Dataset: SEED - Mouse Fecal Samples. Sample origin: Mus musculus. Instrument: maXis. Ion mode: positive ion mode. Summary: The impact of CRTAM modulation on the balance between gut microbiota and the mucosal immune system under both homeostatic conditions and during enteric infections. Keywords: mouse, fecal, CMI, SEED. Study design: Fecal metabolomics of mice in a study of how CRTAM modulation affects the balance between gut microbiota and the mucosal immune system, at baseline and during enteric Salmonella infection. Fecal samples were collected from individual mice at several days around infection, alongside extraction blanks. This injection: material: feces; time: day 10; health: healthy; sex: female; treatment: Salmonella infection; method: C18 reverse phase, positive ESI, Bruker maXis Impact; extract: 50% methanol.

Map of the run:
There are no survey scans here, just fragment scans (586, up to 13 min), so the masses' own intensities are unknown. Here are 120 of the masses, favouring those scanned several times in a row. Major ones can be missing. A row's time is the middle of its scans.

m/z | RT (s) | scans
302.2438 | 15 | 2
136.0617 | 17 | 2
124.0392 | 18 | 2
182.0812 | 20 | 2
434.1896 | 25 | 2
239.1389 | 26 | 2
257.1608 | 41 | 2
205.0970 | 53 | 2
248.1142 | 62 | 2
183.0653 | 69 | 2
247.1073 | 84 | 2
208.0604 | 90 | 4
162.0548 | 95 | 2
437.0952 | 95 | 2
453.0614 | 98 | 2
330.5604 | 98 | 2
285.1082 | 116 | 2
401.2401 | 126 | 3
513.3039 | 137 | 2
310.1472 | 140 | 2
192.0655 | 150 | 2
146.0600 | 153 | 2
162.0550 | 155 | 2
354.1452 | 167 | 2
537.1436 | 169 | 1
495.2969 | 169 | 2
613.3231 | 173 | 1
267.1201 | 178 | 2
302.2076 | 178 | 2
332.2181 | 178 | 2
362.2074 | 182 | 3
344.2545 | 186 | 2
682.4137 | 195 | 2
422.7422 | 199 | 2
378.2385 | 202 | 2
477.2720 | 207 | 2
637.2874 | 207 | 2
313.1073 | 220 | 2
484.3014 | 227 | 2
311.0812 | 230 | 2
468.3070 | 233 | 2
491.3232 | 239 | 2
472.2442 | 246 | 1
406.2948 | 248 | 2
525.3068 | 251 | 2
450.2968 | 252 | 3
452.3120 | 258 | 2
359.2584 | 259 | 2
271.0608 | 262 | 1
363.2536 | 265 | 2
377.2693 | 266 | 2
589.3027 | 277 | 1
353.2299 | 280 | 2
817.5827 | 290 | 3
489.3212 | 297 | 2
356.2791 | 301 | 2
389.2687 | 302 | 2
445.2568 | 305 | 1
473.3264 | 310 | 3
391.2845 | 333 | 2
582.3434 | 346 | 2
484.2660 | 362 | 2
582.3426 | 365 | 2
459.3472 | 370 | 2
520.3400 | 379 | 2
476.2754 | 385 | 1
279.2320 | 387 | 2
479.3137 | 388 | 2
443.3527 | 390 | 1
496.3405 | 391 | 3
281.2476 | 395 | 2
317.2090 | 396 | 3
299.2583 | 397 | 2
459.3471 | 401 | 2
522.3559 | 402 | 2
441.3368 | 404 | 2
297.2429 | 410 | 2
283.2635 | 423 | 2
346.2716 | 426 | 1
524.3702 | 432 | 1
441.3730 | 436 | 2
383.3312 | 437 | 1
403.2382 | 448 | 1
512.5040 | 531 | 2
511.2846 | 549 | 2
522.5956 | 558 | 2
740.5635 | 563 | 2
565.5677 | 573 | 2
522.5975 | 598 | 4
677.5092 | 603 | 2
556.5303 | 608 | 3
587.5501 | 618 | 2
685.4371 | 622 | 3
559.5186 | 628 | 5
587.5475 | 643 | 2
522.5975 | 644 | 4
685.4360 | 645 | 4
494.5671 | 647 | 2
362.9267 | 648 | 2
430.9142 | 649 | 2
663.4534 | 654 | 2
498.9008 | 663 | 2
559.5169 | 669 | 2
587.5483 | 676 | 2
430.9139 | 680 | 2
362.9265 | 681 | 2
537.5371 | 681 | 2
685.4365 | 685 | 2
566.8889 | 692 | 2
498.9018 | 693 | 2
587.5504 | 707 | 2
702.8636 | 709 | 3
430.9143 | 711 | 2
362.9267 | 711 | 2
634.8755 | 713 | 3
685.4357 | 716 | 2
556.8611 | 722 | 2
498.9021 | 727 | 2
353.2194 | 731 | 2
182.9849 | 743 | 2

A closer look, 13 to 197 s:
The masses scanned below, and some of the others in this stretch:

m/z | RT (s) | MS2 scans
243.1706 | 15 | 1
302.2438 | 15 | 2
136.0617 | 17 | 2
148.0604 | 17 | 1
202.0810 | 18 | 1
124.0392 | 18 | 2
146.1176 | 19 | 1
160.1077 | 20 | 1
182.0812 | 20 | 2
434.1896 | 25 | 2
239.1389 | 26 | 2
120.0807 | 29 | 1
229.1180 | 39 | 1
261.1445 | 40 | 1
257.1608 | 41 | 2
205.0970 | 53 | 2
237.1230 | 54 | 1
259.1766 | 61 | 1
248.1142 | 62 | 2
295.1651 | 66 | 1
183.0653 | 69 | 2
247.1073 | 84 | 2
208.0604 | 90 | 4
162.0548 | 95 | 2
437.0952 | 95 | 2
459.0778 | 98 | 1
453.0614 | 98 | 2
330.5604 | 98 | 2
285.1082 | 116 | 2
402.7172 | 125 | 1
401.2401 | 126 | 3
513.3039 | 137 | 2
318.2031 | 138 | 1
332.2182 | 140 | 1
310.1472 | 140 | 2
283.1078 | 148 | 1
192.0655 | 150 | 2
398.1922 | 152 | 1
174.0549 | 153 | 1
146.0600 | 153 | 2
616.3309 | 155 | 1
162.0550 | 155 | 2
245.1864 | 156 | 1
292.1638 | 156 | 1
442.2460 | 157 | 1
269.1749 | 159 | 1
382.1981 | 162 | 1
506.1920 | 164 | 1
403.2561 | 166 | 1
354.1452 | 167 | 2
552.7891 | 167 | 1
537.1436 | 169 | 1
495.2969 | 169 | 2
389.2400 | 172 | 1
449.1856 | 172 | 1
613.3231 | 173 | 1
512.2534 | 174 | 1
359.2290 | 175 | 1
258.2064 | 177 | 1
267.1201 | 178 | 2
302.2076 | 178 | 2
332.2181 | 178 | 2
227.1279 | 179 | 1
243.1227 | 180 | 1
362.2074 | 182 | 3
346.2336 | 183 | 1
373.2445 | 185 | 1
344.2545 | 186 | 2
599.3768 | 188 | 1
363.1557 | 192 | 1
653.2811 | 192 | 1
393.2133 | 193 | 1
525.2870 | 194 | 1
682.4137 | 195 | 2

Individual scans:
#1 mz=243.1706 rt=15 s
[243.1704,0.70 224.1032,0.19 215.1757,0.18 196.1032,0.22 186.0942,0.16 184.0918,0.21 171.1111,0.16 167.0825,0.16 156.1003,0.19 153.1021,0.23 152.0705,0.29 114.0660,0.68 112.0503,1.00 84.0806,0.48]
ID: Precursor loses CO to 215.1757. Fragments with one fitting formula: 153.1021 C8H13N2O+, 84.0806 C5H10N+.

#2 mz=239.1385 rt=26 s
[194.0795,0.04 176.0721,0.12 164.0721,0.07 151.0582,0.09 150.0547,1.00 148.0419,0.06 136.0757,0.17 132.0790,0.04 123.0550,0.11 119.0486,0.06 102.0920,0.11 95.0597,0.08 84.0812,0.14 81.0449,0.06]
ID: C12H19N2O3+; most likely C12H18N2O3 as [M+H]+. No structure assigned.
Peak assignments: m/z 81.0449 C4H5N2+; m/z 84.0812 C5H10N+; m/z 95.0597 C5H7N2+; m/z 102.0920 C5H12NO+; m/z 119.0486 C8H7O+; m/z 123.0550 C6H7N2O+; m/z 136.0757 C8H10NO+; m/z 150.0547 C8H8NO2+

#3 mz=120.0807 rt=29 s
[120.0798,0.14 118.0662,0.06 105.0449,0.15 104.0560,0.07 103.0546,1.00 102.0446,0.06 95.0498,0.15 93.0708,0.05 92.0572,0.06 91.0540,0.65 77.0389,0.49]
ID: Composition C8H10N+; not identified further.
Peak assignments: m/z 77.0389 C6H5+; m/z 91.0540 C7H7+; m/z 93.0708 C7H9+; m/z 103.0546 C8H7+; m/z 120.0798 C8H10N+ precursor

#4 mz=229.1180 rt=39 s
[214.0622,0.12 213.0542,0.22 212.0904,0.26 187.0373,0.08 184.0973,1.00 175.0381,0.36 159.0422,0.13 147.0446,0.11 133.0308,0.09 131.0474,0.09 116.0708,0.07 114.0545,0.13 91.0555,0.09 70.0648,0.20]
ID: C10H17N2O4+; most likely C10H16N2O4 as [M+H]+. No structure assigned. Likely class: Carboxylic acids and derivatives.
Ranked candidates for C10H16N2O4 [M+H]+: NC(=O)CCCC(=O)N1CCCC1C(=O)O (in silico): 0.22; CC(CC(N)=O)C(=O)N1CCCC1C(=O)O: 0.04; none of these: 0.74
Peak assignments: m/z 70.0648 C4H8N+; m/z 114.0545 C5H8NO2+; m/z 116.0708 C5H10NO2+; m/z 147.0446 C9H7O2+; m/z 184.0973 C9H14NO3+

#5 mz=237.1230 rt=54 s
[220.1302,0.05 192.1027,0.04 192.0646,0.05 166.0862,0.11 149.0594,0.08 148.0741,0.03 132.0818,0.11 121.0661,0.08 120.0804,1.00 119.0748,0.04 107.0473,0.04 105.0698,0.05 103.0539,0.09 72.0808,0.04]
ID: C12H17N2O3+; most likely C12H16N2O3 as [M+H]+. No structure assigned. Likely class: Carboxylic acids and derivatives.
Ranked candidates for C12H16N2O3 [M+H]+: 2-(ethylcarbamoylamino)-3-phenylpropanoic acid, CCNC(=O)NC(Cc1ccccc1)C(=O)O: 0.14; Ala-phe, CC(N)C(=O)NC(Cc1ccccc1)C(=O)O: 0.11; beta-Ala-Phe, NCCC(=O)NC(Cc1ccccc1)C(=O)O: 0.05; none of these: 0.70
Peak assignments: m/z 72.0808 C4H10N+; m/z 103.0539 C8H7+; m/z 105.0698 C8H9+; m/z 120.0804 C8H10N+; m/z 149.0594 C9H9O2+; m/z 166.0862 C9H12NO2+; m/z 192.0646 C10H10NO3+

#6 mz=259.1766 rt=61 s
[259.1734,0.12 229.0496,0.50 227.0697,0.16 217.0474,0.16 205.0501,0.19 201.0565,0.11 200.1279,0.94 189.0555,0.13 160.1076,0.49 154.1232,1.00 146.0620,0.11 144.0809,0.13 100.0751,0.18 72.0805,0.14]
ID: C11H23N4O3+; most likely C11H22N4O3 as [M+H]+. No structure assigned.
Ranked candidates for C11H22N4O3 [M+H]+: CC(C)C(NC(=O)CCCCN=C(N)N)C(=O)O (in silico): 0.15; none of these: 0.85
Peak assignments: m/z 72.0805 C4H10N+; m/z 100.0751 C5H10NO+; m/z 144.0809 C10H10N+; m/z 154.1232 C9H16NO+; m/z 160.1076 C6H14N3O2+; m/z 200.1279 C10H18NO3+; m/z 259.1734 C11H23N4O3+ precursor

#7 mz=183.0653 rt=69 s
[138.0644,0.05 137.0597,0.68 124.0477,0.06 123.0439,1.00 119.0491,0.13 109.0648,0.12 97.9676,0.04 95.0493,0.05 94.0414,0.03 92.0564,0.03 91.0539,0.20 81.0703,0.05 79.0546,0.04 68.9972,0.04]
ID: C9H11O4+; most likely C9H10O4 as [M+H]+. No structure assigned.
Ranked candidates for C9H10O4 [M+H]+: 3,5-Dihydroxyphenylpropionoic acid, O=C(O)CCc1cc(O)cc(O)c1: 0.29; O=C(O)CCC1=CC(=O)C(O)C=C1 (in silico): 0.03; Hydroxyphenyllactic acid, O=C(O)C(O)Cc1ccc(O)cc1: 0.03; none of these: 0.65
Peak assignments: m/z 68.9972 C3HO2+; m/z 81.0703 C6H9+; m/z 91.0539 C7H7+; m/z 95.0493 C6H7O+; m/z 109.0648 C7H9O+; m/z 119.0491 C8H7O+; m/z 123.0439 C7H7O2+; m/z 137.0597 C8H9O2+

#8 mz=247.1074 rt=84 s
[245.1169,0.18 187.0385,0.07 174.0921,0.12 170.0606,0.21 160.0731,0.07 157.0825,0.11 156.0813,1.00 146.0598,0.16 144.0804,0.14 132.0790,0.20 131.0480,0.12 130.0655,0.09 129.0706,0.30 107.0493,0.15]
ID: C13H15N2O3+; most likely C13H14N2O3 as [M+H]+. No structure assigned.
Ranked candidates for C13H14N2O3 [M+H]+: O=C(O)C1Cc2c([nH]c3ccccc23)C(CO)N1: 0.38; 3-(2-acetyl-1H-indol-3-yl)-2-aminopropanoic acid, CC(=O)c1[nH]c2ccccc2c1CC(N)C(=O)O: 0.04; 3-(3-acetylindol-3-yl)-2-aminopropanoic acid, CC(=O)C1(CC(N)C(=O)O)C=Nc2ccccc21: 0.03; none of these: 0.55
Peak assignments: m/z 107.0493 C7H7O+; m/z 129.0706 C10H9+; m/z 130.0655 C9H8N+; m/z 144.0804 C10H10N+; m/z 146.0598 C9H8NO+; m/z 156.0813 C11H10N+; m/z 170.0606 C11H8NO+; m/z 174.0921 C11H12NO+; m/z 187.0385 C11H7O3+

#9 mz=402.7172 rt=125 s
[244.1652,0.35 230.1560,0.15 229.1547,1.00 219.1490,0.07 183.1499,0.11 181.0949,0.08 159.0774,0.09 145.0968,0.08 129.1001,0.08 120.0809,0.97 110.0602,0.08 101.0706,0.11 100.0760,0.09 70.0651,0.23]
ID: Fragments with one fitting formula: 145.0968 C6H13N2O2+, 120.0809 C8H10N+, 110.0602 C6H8NO+, 101.0706 C4H9N2O+, 100.0760 C5H10NO+, 70.0651 C4H8N+.

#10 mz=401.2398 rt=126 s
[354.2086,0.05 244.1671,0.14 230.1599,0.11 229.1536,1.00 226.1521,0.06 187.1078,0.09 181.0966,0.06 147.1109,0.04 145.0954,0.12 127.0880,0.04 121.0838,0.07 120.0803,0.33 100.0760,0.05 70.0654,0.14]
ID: C18H33N4O6+; most likely C18H32N4O6 as [M+H]+. No structure assigned.
Peak assignments: m/z 70.0654 C4H8N+; m/z 100.0760 C5H10NO+; m/z 120.0803 C8H10N+; m/z 181.0966 C9H13N2O2+; m/z 187.1078 C8H15N2O3+; m/z 229.1536 C11H21N2O3+

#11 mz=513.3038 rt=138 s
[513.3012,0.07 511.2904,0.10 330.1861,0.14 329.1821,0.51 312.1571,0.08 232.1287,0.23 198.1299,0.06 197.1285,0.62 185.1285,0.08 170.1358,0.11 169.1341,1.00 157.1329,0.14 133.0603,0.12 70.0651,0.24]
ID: C23H41N6O7+; most likely C23H40N6O7 as [M+H]+. No structure assigned. Likely class: Polypeptides.
Ranked candidates for C23H40N6O7 [M+H]+: CCC(C)C(NC(=O)C(C)N)C(=O)N1CCCC1C(=O)NC(C(=O)NC(CC(N)=O)C(=O)O)C(C)C (in silico): 0.08; CC(C)CC(NC(=O)C(C)N)C(=O)N1CCCC1C(=O)NC(C(=O)NC(CC(N)=O)C(=O)O)C(C)C (in silico): 0.04; none of these: 0.88
Peak assignments: m/z 70.0651 C4H8N+; m/z 133.0603 C4H9N2O3+; m/z 157.1329 C8H17N2O+; m/z 169.1341 C9H17N2O+; m/z 185.1285 C9H17N2O2+; m/z 197.1285 C10H17N2O2+; m/z 232.1287 C9H18N3O4+; m/z 329.1821 C14H25N4O5+; m/z 513.3012 C23H41N6O7+ precursor

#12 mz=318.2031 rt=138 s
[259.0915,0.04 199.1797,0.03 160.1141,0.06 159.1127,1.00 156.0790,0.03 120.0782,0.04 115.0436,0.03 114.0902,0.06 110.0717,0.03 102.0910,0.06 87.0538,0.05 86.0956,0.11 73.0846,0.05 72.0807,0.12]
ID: C14H28N3O5+; most likely C14H27N3O5 as [M+H]+. No structure assigned. Likely class: Carboxylic acids and derivatives.
Ranked candidates for C14H27N3O5 [M+H]+: Ser-Val-Leu, CC(C)CC(NC(=O)C(NC(=O)C(N)CO)C(C)C)C(=O)O: 0.14; Ser-Val-Ile, CCC(C)C(NC(=O)C(NC(=O)C(N)CO)C(C)C)C(=O)O: 0.07; none of these: 0.79
Peak assignments: m/z 72.0807 C4H10N+; m/z 86.0956 C5H12N+; m/z 102.0910 C5H12NO+; m/z 159.1127 C7H15N2O2+

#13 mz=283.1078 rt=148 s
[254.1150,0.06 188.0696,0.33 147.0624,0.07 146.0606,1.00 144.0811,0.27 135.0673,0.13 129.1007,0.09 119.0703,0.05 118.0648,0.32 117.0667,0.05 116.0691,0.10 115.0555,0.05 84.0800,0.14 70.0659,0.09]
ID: Composition C16H15N2O3+; not identified further.
Ranked candidates for C16H15N2O3 [M]+: O=C(O)C(Cc1c[nH]c2ccccc12)[n+]1cccc(O)c1 (in silico): 0.23; none of these: 0.77
Peak assignments: m/z 70.0659 C4H8N+; m/z 117.0667 C4H9N2O2+; m/z 118.0648 C8H8N+; m/z 135.0673 C8H9NO+•; m/z 144.0811 C10H10N+; m/z 146.0606 C9H8NO+; m/z 188.0696 C11H10NO2+

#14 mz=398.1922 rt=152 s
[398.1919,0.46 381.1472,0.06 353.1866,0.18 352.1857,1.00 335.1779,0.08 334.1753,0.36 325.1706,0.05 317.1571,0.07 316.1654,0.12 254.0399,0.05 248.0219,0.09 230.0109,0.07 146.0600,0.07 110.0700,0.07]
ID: Precursor loses CH2O2 to 352.1857, CH2O2 + H2O to 334.1753. Candidate ion formulas, none certain: C18H28N3O7+, score 0.54. If right, neutral C18H27N3O7, [M+H]+. Under C18H28N3O7+: assigned product ions: 352.1857 C17H26N3O5+, 334.1753 C17H24N3O4+, 316.1654 C17H22N3O3+, 254.0399 C9H8N3O6+, 146.0600 C9H8NO+.

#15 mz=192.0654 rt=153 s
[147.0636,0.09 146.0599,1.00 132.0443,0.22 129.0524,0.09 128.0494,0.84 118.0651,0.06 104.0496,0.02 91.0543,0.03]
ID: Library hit: (2-oxo-2,3-dihydro-1H-indol-3-yl)acetic acid; C10H9NO3; [M+H]+; O=C(O)CC1C(O)=Nc2ccccc21. Belongs to Organoheterocyclic compounds > Indoles and derivatives.
Peak assignments: m/z 91.0543 C7H7+ benzyl/tropylium; m/z 104.0496 C7H6N+; m/z 118.0651 C8H8N+; m/z 128.0494 C9H6N+; m/z 132.0443 C8H6NO+; m/z 146.0599 C9H8NO+

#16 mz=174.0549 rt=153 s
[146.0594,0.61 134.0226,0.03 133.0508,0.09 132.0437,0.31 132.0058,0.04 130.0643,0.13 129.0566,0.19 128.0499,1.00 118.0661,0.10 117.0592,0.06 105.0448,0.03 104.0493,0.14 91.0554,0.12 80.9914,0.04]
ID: Elutes with scan 15, and together they fit one molecule, C10H9NO3, as [M+H]+ there and [M+H-H2O]+ here. The ion is then C10H8NO2+.
Peak assignments: m/z 104.0493 C7H6N+; m/z 128.0499 C9H6N+; m/z 129.0566 C9H7N+•; m/z 130.0643 C9H8N+; m/z 132.0437 C8H6NO+; m/z 146.0594 C9H8NO+

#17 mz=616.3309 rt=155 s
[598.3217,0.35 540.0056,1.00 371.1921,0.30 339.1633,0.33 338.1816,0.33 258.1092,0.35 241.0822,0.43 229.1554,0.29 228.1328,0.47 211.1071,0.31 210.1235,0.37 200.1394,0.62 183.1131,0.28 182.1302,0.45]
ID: C26H46N7O10+; most likely C26H45N7O10 as [M+H]+. No structure assigned.
Ranked candidates for C26H45N7O10 [M+H]+: CC(C)CC(NC(=O)C(CCC(=O)O)NC(=O)C(CCC(N)=O)NC(=O)C(NC(=O)C(N)CCC(N)=O)C(C)C)C(=O)O (in silico): 0.14; CCC(C)C(NC(=O)C(CCC(=O)O)NC(=O)C(CCC(N)=O)NC(=O)C(NC(=O)C(N)CCC(N)=O)C(C)C)C(=O)O (in silico): 0.04; none of these: 0.82
Peak assignments: m/z 183.1131 C9H15N2O2+; m/z 200.1394 C9H18N3O2+; m/z 210.1235 C10H16N3O2+; m/z 211.1071 C10H15N2O3+; m/z 228.1328 C8H16N6O2+•; m/z 229.1554 C11H21N2O3+; m/z 598.3217 C26H44N7O9+

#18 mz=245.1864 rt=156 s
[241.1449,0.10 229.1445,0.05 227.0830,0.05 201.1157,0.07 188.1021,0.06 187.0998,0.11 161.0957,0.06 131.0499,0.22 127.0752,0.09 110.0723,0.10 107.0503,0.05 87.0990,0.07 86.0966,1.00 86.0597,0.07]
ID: C12H25N2O3+; most likely C12H24N2O3 as [M+H]+. No structure assigned. Likely class: Carboxylic acids and derivatives.
Ranked candidates for C12H24N2O3 [M+H]+: Leucylleucine, CC(C)CC(N)C(=O)NC(CC(C)C)C(=O)O: 0.20; H-Leu-Ile-OH, CCC(C)C(NC(=O)C(N)CC(C)C)C(=O)O: 0.08; none of these: 0.72
Peak assignments: m/z 86.0597 C4H8NO+; m/z 86.0966 C5H12N+; m/z 127.0752 C7H11O2+; m/z 131.0499 C9H7O+

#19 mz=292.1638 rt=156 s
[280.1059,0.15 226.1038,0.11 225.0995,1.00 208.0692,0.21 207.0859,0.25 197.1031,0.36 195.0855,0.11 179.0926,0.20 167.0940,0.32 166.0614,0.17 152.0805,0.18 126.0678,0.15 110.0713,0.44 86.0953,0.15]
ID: Fragments with one fitting formula: 110.0713 C5H8N3+.

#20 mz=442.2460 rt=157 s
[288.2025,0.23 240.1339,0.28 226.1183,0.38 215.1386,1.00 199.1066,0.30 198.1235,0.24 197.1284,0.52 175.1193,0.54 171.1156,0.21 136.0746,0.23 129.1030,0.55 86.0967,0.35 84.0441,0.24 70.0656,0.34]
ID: Fragments with one fitting formula: 86.0967 C5H12N+, 84.0441 C4H6NO+, 70.0656 C4H8N+.

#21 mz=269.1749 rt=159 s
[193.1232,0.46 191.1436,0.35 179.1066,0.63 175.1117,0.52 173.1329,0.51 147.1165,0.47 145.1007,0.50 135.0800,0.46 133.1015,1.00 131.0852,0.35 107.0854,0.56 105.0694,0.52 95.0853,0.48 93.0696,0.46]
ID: Composition C15H25O4+; not identified further. Likely class: Prenol lipids.
Ranked candidates for C15H24O4 [M+H]+: Deoxydihydro-artemisinin, CC1CCC2C(C)C(O)OC3OC4(C)CCC1C32O4: 0.06; CC1CCC2C(C)COC3OC4(C)CCC1C32OO4: 0.04; none of these: 0.90
Peak assignments: m/z 93.0696 C7H9+; m/z 95.0853 C7H11+; m/z 105.0694 C8H9+; m/z 107.0854 C8H11+; m/z 131.0852 C10H11+; m/z 133.1015 C10H13+; m/z 135.0800 C9H11O+; m/z 145.1007 C11H13+; m/z 147.1165 C11H15+; m/z 173.1329 C13H17+; m/z 175.1117 C12H15O+; m/z 179.1066 C11H15O2+; m/z 191.1436 C13H19O+; m/z 193.1232 C12H17O2+

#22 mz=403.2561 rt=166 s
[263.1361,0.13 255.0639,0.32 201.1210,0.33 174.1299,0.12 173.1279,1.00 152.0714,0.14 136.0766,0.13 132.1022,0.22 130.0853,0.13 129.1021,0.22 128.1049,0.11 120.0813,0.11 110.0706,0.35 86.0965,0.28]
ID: C18H35N4O6+; most likely C18H34N4O6 as [M+H]+. No structure assigned. This scan alone may not settle the call.
Peak assignments: m/z 86.0965 C5H12N+; m/z 110.0706 C5H8N3+; m/z 120.0813 C8H10N+; m/z 129.1021 C6H13N2O+; m/z 130.0853 C6H12NO2+; m/z 132.1022 C6H14NO2+; m/z 152.0714 C8H10NO2+; m/z 173.1279 C8H17N2O2+

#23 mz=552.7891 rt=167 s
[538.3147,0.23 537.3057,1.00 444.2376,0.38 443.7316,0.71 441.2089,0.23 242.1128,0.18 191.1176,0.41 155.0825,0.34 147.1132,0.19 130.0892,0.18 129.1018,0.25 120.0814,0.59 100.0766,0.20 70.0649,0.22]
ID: Fragments with one fitting formula: 147.1132 C6H15N2O2+, 120.0814 C8H10N+, 70.0649 C4H8N+.

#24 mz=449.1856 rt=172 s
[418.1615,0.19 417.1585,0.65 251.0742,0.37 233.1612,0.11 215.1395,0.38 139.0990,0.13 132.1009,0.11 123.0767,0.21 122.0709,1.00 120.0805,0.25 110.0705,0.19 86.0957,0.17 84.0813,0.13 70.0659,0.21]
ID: Ion formula probably C21H29N4O5S+.
Peak assignments: m/z 70.0659 C4H8N+; m/z 84.0813 C5H10N+; m/z 86.0957 C5H12N+; m/z 110.0705 C5H8N3+; m/z 120.0805 C8H10N+; m/z 122.0709 C6H8N3+; m/z 132.1009 C6H14NO2+; m/z 215.1395 C10H19N2O3+; m/z 233.1612 C9H21N4O3+; m/z 251.0742 C13H15O3S+; m/z 417.1585 C20H25N4O4S+

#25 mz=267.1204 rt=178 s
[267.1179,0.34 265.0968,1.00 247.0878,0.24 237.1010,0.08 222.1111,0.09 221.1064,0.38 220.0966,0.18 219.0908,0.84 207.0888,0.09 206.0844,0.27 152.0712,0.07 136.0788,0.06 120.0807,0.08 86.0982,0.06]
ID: Ion formula probably C12H20NaO5+. This ion alone may not settle the call. Some main peaks are unassigned, so the spectrum may be mixed.

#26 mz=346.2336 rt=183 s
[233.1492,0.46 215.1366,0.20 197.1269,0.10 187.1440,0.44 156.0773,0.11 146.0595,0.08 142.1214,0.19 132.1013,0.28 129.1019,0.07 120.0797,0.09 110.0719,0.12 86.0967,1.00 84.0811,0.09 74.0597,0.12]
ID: Tentatively Thr-Leu-Ile, CCC(C)C(NC(=O)C(CC(C)C)NC(=O)C(N)C(C)O)C(=O)O or a related isomer (C16H31N3O5, [M+H]+).
Peak assignments: m/z 74.0597 C3H8NO+; m/z 84.0811 C5H10N+; m/z 86.0967 C5H12N+; m/z 110.0719 C5H8N3+; m/z 120.0797 C8H10N+; m/z 129.1019 C6H13N2O+; m/z 132.1013 C6H14NO2+; m/z 146.0595 C9H8NO+; m/z 156.0773 C6H10N3O2+; m/z 187.1440 C9H19N2O2+; m/z 233.1492 C10H21N2O4+

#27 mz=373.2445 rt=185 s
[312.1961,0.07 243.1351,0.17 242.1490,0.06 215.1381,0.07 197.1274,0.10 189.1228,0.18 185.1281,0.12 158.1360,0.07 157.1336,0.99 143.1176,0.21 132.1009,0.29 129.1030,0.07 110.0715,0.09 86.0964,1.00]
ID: C17H33N4O5+; most likely C17H32N4O5 as [M+H]+. No structure assigned. Likely class: Polypeptides.
Peak assignments: m/z 86.0964 C5H12N+; m/z 110.0715 C5H8N3+; m/z 129.1030 C6H13N2O+; m/z 132.1009 C6H14NO2+; m/z 143.1176 C7H15N2O+; m/z 157.1336 C8H17N2O+; m/z 185.1281 C9H17N2O2+; m/z 189.1228 C8H17N2O3+; m/z 197.1274 C10H17N2O2+; m/z 215.1381 C10H19N2O3+; m/z 242.1490 C11H20N3O3+

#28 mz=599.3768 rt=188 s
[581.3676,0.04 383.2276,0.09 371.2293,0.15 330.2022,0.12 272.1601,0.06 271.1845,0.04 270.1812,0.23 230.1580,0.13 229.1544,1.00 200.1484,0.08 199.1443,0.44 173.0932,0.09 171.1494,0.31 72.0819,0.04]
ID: C28H51N6O8+; most likely C28H50N6O8 as [M+H]+. No structure assigned.
Peak assignments: m/z 171.1494 C9H19N2O+; m/z 199.1443 C10H19N2O2+; m/z 229.1544 C11H21N2O3+; m/z 270.1812 C13H24N3O3+; m/z 272.1601 C12H22N3O4+; m/z 330.2022 C15H28N3O5+; m/z 371.2293 C17H31N4O5+; m/z 383.2276 C18H31N4O5+

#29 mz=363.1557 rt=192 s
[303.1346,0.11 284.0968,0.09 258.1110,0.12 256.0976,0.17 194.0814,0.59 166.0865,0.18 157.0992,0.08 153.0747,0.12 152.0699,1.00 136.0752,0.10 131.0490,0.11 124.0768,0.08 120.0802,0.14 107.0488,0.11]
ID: C18H23N2O6+; most likely C18H22N2O6 as [M+H]+. No structure assigned.
Peak assignments: m/z 107.0488 C7H7O+; m/z 120.0802 C8H10N+; m/z 131.0490 C9H7O+; m/z 136.0752 C8H10NO+; m/z 152.0699 C8H10NO2+; m/z 166.0865 C9H12NO2+; m/z 194.0814 C10H12NO3+; m/z 256.0976 C15H14NO3+; m/z 303.1346 C16H19N2O4+

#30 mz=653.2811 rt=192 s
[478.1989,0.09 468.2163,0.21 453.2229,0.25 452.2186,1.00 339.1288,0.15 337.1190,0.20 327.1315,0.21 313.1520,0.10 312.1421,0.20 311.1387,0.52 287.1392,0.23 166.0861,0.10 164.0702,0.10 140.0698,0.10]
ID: Level 4: C36H39F3N2O6 | [M+H]+.
Peak assignments: m/z 140.0698 C7H10NO2+; m/z 164.0702 C9H10NO2+; m/z 166.0861 C9H12NO2+; m/z 478.1989 C29H27F3NO2+

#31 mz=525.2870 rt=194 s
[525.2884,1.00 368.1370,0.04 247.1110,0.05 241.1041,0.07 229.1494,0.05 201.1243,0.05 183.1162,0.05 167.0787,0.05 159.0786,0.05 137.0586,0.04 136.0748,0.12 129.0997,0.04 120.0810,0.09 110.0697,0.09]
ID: Fragments with one fitting formula: 120.0810 C8H10N+.

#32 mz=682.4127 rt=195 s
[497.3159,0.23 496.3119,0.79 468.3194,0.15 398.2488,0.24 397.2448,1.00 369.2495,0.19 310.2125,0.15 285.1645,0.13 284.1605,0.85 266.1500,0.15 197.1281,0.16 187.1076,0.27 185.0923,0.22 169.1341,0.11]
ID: C32H56N7O9+; most likely C32H55N7O9 as [M+H]+. No structure assigned. Likely class: Polypeptides.
Peak assignments: m/z 169.1341 C9H17N2O+; m/z 185.0923 C8H13N2O3+; m/z 187.1076 C8H15N2O3+; m/z 197.1281 C10H17N2O2+; m/z 266.1500 C13H20N3O3+; m/z 310.2125 C16H28N3O3+; m/z 496.3119 C24H42N5O6+

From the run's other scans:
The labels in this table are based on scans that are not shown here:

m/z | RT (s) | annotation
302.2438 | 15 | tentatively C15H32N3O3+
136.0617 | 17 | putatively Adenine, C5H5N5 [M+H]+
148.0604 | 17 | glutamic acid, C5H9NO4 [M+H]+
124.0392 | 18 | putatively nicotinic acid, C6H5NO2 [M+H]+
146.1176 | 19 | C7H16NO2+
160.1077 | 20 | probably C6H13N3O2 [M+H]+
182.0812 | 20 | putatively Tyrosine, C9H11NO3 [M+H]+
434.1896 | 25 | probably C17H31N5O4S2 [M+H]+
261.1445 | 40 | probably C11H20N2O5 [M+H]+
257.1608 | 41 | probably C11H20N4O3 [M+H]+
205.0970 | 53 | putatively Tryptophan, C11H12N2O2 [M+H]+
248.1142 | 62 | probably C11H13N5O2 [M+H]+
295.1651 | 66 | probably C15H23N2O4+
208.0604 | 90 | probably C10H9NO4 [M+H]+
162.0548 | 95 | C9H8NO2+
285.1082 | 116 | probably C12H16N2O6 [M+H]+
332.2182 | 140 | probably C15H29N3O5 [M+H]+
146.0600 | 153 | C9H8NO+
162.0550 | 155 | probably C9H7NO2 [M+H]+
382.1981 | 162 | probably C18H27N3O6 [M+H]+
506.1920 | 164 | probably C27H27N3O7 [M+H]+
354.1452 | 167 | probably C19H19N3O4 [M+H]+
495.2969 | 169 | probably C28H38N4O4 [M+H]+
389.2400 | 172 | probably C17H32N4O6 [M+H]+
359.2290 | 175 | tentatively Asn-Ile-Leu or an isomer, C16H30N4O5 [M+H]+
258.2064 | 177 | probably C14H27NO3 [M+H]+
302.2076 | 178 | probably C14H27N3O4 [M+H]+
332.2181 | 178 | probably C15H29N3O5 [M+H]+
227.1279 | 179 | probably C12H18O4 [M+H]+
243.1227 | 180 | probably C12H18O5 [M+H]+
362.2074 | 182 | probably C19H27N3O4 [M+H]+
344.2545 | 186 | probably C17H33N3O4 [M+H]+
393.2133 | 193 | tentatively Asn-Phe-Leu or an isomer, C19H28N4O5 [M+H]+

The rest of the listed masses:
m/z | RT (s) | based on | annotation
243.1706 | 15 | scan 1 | not assigned
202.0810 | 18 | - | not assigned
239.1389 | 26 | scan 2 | probably C12H18N2O3 [M+H]+
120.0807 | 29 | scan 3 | C8H10N+
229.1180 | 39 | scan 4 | probably C10H16N2O4 [M+H]+
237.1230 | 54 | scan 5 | probably C12H16N2O3 [M+H]+
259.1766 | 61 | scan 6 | probably C11H22N4O3 [M+H]+
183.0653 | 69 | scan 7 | probably C9H10O4 [M+H]+
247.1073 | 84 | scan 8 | probably C13H14N2O3 [M+H]+
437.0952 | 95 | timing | probably [2M+Na]+ of the molecule that gives 208.0604 (C10H9NO4)
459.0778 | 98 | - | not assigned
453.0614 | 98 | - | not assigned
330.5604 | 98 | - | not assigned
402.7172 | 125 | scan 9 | not assigned
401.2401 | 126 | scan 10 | probably C18H32N4O6 [M+H]+
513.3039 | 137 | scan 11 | probably C23H40N6O7 [M+H]+
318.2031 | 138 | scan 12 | probably C14H27N3O5 [M+H]+
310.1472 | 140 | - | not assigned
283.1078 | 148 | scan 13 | C16H15N2O3+
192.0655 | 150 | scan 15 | putatively (2-oxo-2,3-dihydro-1H-indol-3-yl)acetic acid, C10H9NO3 [M+H]+
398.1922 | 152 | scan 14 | not assigned
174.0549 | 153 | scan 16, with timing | probably [M+H-H2O]+ of the molecule that gives 192.0655 (putatively (2-oxo-2,3-dihydro-1H-indol-3-yl)acetic acid)
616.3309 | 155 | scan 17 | probably C26H45N7O10 [M+H]+
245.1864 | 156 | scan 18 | probably C12H24N2O3 [M+H]+
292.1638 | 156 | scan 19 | not assigned
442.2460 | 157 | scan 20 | not assigned
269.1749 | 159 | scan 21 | C15H25O4+
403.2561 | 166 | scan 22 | probably C18H34N4O6 [M+H]+
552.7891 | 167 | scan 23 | not assigned
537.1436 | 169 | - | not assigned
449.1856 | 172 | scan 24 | tentatively C21H29N4O5S+
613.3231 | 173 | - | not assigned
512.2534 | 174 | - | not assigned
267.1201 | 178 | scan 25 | tentatively C12H20NaO5+ (the spectrum may be mixed)
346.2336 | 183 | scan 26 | tentatively Thr-Leu-Ile or an isomer, C16H31N3O5 [M+H]+
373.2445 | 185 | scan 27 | probably C17H32N4O5 [M+H]+
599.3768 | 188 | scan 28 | probably C28H50N6O8 [M+H]+
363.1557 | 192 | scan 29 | probably C18H22N2O6 [M+H]+
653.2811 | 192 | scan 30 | probably C36H39F3N2O6 [M+H]+
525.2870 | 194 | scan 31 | not assigned
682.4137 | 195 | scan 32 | probably C32H55N7O9 [M+H]+

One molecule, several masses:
- At 90 s, 2 masses probably come from one molecule, C10H9NO4: 208.0604 [M+H]+ and 437.0952 [2M+Na]+.
- At 150 s, 2 masses probably come from one molecule, putatively (2-oxo-2,3-dihydro-1H-indol-3-yl)acetic acid (C10H9NO3): 192.0655 [M+H]+ and 174.0549 [M+H-H2O]+.